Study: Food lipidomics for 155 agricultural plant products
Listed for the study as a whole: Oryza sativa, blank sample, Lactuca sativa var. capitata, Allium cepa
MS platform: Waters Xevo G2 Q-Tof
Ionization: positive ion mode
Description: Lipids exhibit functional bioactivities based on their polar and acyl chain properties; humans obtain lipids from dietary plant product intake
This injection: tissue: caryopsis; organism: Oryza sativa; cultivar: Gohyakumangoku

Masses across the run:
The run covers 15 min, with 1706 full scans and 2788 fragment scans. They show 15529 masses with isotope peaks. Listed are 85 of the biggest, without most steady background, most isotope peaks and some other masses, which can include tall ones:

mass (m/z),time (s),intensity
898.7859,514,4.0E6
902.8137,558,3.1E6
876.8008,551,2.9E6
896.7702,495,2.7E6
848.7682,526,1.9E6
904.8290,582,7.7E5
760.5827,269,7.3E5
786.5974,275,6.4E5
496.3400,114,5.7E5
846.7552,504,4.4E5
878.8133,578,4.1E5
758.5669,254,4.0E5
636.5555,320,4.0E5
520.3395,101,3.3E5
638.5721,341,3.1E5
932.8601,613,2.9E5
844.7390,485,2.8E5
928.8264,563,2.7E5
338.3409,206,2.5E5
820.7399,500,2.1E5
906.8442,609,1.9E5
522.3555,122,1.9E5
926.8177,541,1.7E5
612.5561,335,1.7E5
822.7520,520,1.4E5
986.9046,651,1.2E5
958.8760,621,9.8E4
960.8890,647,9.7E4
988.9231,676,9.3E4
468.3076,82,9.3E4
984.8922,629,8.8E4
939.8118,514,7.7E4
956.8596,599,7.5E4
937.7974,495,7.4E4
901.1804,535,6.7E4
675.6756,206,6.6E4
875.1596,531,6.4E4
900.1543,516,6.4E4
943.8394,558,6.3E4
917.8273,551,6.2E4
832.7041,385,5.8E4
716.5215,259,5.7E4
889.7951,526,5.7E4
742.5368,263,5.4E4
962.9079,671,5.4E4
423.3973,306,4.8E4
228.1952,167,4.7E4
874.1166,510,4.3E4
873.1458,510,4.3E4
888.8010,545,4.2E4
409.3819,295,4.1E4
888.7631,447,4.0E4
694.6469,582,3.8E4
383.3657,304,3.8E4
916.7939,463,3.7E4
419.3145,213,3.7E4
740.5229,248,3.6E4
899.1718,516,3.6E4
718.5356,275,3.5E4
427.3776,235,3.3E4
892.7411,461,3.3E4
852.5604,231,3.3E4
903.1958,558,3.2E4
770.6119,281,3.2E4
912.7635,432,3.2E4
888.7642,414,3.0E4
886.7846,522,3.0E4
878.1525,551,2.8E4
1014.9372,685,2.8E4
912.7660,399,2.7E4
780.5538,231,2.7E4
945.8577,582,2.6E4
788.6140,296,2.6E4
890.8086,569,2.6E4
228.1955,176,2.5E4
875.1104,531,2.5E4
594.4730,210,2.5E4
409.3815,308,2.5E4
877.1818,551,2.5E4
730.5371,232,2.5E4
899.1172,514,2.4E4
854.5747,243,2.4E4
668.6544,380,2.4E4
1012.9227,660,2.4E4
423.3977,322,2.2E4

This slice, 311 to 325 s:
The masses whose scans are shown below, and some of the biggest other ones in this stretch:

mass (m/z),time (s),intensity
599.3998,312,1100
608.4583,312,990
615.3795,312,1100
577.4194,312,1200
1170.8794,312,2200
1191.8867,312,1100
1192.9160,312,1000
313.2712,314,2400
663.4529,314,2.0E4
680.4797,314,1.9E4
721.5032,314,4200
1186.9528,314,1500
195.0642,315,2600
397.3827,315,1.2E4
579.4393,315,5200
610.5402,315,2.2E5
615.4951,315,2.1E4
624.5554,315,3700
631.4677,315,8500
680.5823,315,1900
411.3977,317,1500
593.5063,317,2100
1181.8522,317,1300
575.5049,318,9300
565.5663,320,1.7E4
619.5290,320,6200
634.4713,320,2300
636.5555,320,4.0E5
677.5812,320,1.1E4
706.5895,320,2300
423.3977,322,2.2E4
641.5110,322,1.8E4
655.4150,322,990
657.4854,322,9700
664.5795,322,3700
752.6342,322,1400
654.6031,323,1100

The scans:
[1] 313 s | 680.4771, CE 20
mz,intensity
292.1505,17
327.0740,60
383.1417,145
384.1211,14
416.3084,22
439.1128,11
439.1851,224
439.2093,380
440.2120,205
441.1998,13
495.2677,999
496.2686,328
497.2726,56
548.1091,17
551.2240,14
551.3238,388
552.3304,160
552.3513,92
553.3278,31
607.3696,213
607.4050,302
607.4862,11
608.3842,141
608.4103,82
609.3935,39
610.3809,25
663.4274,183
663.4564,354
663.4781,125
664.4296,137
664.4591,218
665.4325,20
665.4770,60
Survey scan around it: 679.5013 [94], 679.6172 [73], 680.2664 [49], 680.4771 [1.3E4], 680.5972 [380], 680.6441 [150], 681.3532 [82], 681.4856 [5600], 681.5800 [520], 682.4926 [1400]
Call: Composition C42H67NO4P+; not identified further. This ion alone may not settle the call.
Peaks:
- 383.1417 C22H24O4P+
- 495.2677 C30H40O4P+ (loss of C12H27N)
- 551.3238 C34H48O4P+ (loss of C8H19N)
- 608.3842 C37H55NO4P+ (loss of C5H12)
- 663.4564 C42H64O4P+ (loss of NH3)

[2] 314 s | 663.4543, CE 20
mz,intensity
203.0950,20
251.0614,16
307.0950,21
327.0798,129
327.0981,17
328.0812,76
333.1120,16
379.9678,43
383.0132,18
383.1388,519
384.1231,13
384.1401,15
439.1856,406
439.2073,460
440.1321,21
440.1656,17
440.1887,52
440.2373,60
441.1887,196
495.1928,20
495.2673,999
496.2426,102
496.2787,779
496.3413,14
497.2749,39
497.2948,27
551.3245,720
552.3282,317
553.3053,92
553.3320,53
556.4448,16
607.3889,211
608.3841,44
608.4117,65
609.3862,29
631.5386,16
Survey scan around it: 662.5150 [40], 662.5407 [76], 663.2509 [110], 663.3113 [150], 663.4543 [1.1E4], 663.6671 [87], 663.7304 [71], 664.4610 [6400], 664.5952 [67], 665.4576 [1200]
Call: Appears at about the same time as scan 1, whose fragments include this mass, so it may be a piece formed before the scan. Going by this scan only: Composition C42H64O4P+; not identified further. A better scan would help confirm this.
Candidates for C42H63O4P [M+H]+, with the chance of each:
- 0.14 Tris(2,4-di-tert-butylphenyl)phosphate, CC(C)(C)c1ccc(OP(=O)(Oc2ccc(C(C)(C)C)cc2C(C)(C)C)Oc2ccc(C(C)(C)C)cc2C(C)(C)C)c(C(C)(C)C)c1
- 0.04 tris(2,5-ditert-butylphenyl) phosphate, CC(C)(C)c1ccc(C(C)(C)C)c(OP(=O)(Oc2cc(C(C)(C)C)ccc2C(C)(C)C)Oc2cc(C(C)(C)C)ccc2C(C)(C)C)c1
- 0.03 tris(2,3-ditert-butylphenyl) phosphate, CC(C)(C)c1cccc(OP(=O)(Oc2cccc(C(C)(C)C)c2C(C)(C)C)Oc2cccc(C(C)(C)C)c2C(C)(C)C)c1C(C)(C)C
- 0.79 something else
Peaks:
- 383.1388 C22H24O4P+
- 495.2673 C30H40O4P+ (loss of C12H24)
- 551.3245 C34H48O4P+ (loss of C8H16)
- 607.3889 C38H56O4P+ (loss of C4H8)

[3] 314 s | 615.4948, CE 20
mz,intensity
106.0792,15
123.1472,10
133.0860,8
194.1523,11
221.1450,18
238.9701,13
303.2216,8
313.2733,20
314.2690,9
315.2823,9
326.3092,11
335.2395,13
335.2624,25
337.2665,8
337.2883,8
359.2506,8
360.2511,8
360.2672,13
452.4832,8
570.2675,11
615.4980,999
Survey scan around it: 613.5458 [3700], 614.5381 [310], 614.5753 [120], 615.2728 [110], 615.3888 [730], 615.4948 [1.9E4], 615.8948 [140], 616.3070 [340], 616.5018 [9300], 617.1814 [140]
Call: Composition C37H68NaO5+; not identified further. This ion alone may not settle the call.

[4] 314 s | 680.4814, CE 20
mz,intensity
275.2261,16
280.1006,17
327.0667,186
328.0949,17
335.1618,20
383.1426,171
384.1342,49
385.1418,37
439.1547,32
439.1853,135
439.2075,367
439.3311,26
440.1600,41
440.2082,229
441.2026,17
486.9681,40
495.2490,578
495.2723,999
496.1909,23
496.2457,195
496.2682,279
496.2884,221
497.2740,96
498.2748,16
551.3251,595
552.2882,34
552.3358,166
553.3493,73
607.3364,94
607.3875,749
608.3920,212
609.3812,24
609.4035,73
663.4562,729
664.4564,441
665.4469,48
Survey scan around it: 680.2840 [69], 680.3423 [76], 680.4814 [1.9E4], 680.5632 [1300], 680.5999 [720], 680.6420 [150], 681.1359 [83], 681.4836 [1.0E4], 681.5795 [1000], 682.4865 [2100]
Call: Composition C42H67NO4P+; not identified further. This ion alone may not settle the call.

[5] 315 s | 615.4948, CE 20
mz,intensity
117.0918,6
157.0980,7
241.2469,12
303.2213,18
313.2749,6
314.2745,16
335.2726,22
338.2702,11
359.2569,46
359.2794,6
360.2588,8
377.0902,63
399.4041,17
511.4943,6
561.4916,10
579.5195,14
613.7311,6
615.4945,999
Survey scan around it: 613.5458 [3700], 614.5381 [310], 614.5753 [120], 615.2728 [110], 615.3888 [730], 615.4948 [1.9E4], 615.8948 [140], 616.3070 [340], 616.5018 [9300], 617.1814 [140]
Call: Composition C37H68NaO5+; not identified further. This ion alone may not settle the call.

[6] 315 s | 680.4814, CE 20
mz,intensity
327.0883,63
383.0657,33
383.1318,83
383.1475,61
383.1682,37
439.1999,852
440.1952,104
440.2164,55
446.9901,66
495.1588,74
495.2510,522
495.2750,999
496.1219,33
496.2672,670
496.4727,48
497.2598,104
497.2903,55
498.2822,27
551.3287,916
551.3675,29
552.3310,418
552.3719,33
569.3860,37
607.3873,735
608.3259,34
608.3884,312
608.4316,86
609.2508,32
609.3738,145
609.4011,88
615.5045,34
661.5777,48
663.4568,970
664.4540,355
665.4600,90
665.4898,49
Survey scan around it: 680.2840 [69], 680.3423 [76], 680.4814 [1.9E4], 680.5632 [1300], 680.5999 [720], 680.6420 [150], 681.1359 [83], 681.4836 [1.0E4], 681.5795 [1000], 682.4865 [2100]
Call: Tentative composition C42H67NO4P+.
Peaks:
- 439.1999 C26H32O4P+
- 440.1952 C25H31NO4P+
- 551.3287 C34H48O4P+ (loss of C8H19N)
- 607.3873 C38H56O4P+ (loss of C4H11N)
- 663.4568 C42H64O4P+ (loss of NH3)
- 664.4540 C41H63NO4P+ (loss of CH4)

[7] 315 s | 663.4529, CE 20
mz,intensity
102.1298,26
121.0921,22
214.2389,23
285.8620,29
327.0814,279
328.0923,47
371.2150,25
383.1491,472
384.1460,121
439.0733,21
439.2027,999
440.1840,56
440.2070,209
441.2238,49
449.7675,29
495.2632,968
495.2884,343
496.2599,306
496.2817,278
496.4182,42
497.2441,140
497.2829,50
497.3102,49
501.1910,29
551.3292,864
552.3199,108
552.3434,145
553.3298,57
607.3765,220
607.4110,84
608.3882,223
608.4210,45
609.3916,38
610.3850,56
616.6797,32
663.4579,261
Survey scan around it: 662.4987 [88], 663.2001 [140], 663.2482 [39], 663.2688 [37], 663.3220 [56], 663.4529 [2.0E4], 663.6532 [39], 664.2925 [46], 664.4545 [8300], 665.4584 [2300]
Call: Appears at about the same time as scan 1, whose fragments include this mass, so it may be a piece formed before the scan. Without that clue: Tentative composition C42H64O4P+. Likely class: Organic phosphoric acids and derivatives.
Candidates for C42H63O4P [M+H]+, with the chance of each:
- 0.47 Tris(2,4-di-tert-butylphenyl)phosphate, CC(C)(C)c1ccc(OP(=O)(Oc2ccc(C(C)(C)C)cc2C(C)(C)C)Oc2ccc(C(C)(C)C)cc2C(C)(C)C)c(C(C)(C)C)c1
- 0.53 something else
Peaks:
- 439.2027 C26H32O4P+
- 495.2632 C30H40O4P+ (loss of C12H24)
- 551.3292 C34H48O4P+ (loss of C8H16)
- 663.4579 precursor

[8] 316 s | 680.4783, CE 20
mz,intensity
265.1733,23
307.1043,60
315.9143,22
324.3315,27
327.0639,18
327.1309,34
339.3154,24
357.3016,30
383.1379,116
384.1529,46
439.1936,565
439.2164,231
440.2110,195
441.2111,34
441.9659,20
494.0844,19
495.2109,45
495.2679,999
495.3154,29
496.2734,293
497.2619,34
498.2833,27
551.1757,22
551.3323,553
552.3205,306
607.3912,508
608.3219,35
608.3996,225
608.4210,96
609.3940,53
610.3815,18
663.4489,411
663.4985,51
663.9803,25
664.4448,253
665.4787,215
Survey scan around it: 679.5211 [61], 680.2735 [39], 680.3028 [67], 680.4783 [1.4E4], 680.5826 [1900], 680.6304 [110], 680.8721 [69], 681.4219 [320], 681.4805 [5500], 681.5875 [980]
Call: Tentative composition C42H67NO4P+.
Peaks:
- 383.1379 C22H24O4P+
- 495.2679 C30H40O4P+ (loss of C12H27N)
- 551.3323 C34H48O4P+ (loss of C8H19N)
- 552.3205 C33H47NO4P+ (loss of C9H20)
- 607.3912 C38H56O4P+ (loss of C4H11N)
- 608.4210 C38H59NO3P+ (loss of C4H8O)
- 663.4489 C42H64O4P+ (loss of NH3)
- 664.4448 C41H63NO4P+ (loss of CH4)

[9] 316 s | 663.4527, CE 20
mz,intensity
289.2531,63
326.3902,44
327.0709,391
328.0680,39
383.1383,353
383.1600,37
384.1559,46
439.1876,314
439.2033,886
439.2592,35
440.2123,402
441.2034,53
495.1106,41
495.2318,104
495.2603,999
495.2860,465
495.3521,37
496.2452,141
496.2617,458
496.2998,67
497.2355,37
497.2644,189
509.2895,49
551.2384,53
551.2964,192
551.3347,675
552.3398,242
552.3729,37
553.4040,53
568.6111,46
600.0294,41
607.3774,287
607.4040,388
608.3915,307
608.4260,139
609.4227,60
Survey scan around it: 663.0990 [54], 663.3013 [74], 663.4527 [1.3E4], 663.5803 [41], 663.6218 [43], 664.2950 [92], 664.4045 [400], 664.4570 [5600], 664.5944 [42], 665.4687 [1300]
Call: Comes out with scan 1, which has this ion among its fragments, so it may be a piece broken off in the ion source. Going by this scan only: Composition C42H64O4P+; not identified further. A better scan would help confirm this. Some main peaks are unassigned, so the spectrum may be mixed.

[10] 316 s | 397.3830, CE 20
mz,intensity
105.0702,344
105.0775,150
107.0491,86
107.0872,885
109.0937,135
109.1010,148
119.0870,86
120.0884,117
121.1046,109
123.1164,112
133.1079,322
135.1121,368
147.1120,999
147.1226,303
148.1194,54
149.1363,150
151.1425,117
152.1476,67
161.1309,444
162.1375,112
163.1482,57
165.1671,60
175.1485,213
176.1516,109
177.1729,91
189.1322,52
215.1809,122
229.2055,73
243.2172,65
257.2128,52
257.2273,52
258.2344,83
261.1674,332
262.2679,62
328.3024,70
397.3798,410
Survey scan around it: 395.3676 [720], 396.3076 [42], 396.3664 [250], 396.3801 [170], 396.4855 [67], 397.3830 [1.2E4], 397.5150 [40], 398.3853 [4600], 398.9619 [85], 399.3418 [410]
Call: Tentative composition C29H49+. A better scan would help confirm this. Some main peaks are unassigned, so the spectrum may be mixed.

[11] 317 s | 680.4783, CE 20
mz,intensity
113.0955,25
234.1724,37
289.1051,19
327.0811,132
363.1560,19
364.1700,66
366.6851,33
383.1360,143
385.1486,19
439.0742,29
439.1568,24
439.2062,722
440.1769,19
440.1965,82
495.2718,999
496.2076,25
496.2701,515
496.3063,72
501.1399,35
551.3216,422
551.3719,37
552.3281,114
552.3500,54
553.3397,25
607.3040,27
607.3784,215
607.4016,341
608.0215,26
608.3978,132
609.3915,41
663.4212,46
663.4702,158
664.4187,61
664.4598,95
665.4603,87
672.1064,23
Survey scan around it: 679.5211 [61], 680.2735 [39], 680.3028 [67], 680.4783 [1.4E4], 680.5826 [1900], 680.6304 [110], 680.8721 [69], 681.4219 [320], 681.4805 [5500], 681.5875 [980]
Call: Composition C42H67NO4P+; not identified further. This ion alone may not settle the call. Some main peaks are unassigned, so the spectrum may be mixed.

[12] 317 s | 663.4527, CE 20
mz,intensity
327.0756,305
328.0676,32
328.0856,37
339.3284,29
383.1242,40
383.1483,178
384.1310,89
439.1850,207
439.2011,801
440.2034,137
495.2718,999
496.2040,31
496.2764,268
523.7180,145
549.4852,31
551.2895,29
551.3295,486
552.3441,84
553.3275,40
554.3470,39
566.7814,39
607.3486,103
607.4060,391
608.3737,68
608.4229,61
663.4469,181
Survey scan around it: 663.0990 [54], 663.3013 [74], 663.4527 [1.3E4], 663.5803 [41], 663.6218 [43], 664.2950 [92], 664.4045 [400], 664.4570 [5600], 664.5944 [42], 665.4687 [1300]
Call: Elutes with scan 1, which has this ion among its fragments, so it may be a piece broken off in the ion source. Going by this scan only: Tentative composition C42H64O4P+.

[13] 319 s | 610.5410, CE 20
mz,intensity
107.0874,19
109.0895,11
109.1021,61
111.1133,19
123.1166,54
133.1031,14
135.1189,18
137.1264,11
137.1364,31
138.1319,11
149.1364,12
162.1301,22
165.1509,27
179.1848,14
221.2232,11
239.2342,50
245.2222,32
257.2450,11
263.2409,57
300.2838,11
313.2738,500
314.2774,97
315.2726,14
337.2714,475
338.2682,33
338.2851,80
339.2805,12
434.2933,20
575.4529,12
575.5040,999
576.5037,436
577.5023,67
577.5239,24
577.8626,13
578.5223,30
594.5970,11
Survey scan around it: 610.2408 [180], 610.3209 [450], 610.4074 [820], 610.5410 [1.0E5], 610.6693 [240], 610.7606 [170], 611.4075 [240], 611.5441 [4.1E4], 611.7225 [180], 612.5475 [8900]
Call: Comes out with scan 3, and the two masses fit one molecule, C37H68O5, as [M+Na]+ there and [M+NH4]+ here. The fragments point to diacylglycerol: DG 16:0_18:2, C37H68O5, [M+NH4]+.
Peaks:
- 109.1021 C8H13+
- 123.1166 C9H15+
- 313.2738 C19H37O3+
- 337.2714 C21H37O3+
- 575.5040 C37H67O4+ (loss of H2O + NH3)

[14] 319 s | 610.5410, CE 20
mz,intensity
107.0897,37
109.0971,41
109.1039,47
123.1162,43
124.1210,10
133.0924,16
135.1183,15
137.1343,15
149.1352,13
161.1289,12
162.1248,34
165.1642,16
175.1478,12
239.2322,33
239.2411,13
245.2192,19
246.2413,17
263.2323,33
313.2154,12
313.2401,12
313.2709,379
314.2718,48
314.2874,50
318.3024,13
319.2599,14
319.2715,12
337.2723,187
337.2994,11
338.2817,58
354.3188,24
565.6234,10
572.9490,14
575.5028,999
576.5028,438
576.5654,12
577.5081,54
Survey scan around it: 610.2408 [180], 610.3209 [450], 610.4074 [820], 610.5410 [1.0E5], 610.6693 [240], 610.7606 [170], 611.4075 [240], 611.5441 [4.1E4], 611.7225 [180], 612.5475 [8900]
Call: Appears at about the same time as scan 3, and together they fit one molecule, C37H68O5, as [M+Na]+ there and [M+NH4]+ here. So this ion is probably C37H72NO5+.
Peaks:
- 123.1162 C9H15+
- 337.2723 C21H37O3+
- 575.5028 C37H67O4+ (loss of H2O + NH3)
- 576.5028 C36H66NO4+

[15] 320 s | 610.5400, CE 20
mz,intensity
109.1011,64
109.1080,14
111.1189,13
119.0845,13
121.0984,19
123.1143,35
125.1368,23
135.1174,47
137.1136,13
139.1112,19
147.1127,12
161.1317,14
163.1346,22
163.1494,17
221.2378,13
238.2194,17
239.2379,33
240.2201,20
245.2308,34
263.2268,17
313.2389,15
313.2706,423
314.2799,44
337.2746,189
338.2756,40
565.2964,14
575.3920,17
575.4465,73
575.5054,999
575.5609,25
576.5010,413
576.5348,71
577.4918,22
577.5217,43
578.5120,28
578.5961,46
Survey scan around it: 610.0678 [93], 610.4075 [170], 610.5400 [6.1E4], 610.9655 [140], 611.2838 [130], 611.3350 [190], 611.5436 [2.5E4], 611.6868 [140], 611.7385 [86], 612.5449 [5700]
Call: Appears at about the same time as scan 3, and together they fit one molecule, C37H68O5, as [M+Na]+ there and [M+NH4]+ here. So this ion is probably C37H72NO5+.
Peaks:
- 109.1011 C8H13+
- 135.1174 C10H15+
- 337.2746 C21H37O3+
- 575.5054 C37H67O4+ (loss of H2O + NH3)
- 576.5010 C36H66NO4+

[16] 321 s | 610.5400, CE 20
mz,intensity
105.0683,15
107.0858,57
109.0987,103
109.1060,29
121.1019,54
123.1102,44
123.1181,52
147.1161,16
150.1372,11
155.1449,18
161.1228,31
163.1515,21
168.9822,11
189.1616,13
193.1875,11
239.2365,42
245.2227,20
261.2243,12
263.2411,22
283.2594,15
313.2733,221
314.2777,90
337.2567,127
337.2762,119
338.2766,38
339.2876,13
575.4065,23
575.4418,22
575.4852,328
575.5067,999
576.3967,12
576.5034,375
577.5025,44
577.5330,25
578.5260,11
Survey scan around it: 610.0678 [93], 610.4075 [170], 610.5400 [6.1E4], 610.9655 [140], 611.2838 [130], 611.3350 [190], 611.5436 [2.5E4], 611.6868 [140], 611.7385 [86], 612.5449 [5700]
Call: Appears at about the same time as scan 3, and the two masses fit one molecule, C37H68O5, as [M+Na]+ there and [M+NH4]+ here. So this ion is probably C37H72NO5+.
Peaks:
- 107.0858 C8H11+
- 121.1019 C9H13+
- 123.1181 C9H15+
- 239.2365 C16H31O+
- 313.2733 C19H37O3+
- 337.2762 C21H37O3+
- 575.5067 C37H67O4+ (loss of H2O + NH3)
- 576.5034 C36H66NO4+

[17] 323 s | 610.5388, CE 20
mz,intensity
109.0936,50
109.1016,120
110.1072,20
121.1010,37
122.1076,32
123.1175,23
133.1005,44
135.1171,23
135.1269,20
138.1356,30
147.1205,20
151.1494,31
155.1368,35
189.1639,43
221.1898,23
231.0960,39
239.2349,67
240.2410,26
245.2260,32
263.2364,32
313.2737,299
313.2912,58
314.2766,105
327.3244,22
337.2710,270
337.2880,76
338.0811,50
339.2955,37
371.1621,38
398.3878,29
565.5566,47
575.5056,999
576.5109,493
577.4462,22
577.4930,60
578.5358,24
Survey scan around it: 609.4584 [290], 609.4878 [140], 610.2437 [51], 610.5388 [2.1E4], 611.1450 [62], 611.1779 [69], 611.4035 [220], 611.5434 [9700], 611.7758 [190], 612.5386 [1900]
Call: Elutes with scan 3, and together they fit one molecule, C37H68O5, as [M+Na]+ there and [M+NH4]+ here. Lipid: DG 16:0_18:2 (C37H68O5, [M+NH4]+). Chain lengths come from the fragments; sn-positions and double-bond positions are open.
Peaks:
- 109.1016 C8H13+
- 133.1005 C10H13+
- 189.1639 C14H21+
- 313.2737 C19H37O3+
- 313.2912 C23H37+
- 337.2710 C21H37O3+
- 575.5056 C37H67O4+ (loss of H2O + NH3)

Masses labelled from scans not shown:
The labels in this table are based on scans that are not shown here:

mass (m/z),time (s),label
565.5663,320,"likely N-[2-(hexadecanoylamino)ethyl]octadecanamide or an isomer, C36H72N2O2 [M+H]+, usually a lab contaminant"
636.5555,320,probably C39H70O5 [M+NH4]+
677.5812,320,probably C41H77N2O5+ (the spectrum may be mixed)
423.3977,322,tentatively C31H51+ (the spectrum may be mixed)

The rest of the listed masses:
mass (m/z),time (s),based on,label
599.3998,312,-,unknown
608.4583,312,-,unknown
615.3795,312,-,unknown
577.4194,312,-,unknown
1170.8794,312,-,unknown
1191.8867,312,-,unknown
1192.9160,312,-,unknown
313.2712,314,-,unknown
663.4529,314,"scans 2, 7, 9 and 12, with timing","C42H64O4P+, probably an in-source fragment of the molecule that gives 680.4797 (C42H67NO4P+)"
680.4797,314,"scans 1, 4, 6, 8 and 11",probably C42H67NO4P+
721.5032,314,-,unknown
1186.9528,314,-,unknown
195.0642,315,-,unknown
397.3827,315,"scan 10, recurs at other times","tentatively C29H49+ (the spectrum may be mixed) (perhaps background, or a peak's tail)"
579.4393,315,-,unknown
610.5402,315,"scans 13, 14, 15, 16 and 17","DG 16:0_18:2, C37H68O5 [M+NH4]+"
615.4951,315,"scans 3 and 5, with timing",probably [M+Na]+ of the molecule that gives 610.5402 (DG 16:0_18:2)
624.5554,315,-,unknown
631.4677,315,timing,probably [M+K]+ of the molecule that gives 610.5402 (DG 16:0_18:2)
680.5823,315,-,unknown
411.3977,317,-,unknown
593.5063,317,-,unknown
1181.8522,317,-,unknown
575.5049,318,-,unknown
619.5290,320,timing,probably [M+H]+ of the molecule that gives 636.5555 (C39H70O5)
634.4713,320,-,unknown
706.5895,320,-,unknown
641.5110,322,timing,probably [M+Na]+ of the molecule that gives 636.5555 (C39H70O5)
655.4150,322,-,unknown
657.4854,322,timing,probably [M+K]+ of the molecule that gives 636.5555 (C39H70O5)
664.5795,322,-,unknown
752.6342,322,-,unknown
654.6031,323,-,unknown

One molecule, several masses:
- At 315 s, 3 masses probably come from one molecule, DG 16:0_18:2 (C37H68O5): 610.5402 [M+NH4]+, 615.4951 [M+Na]+ and 631.4677 [M+K]+.
- At 320 s, 4 masses probably come from one molecule, C39H70O5: 636.5555 [M+NH4]+, 619.5290 [M+H]+, 641.5110 [M+Na]+ and 657.4854 [M+K]+.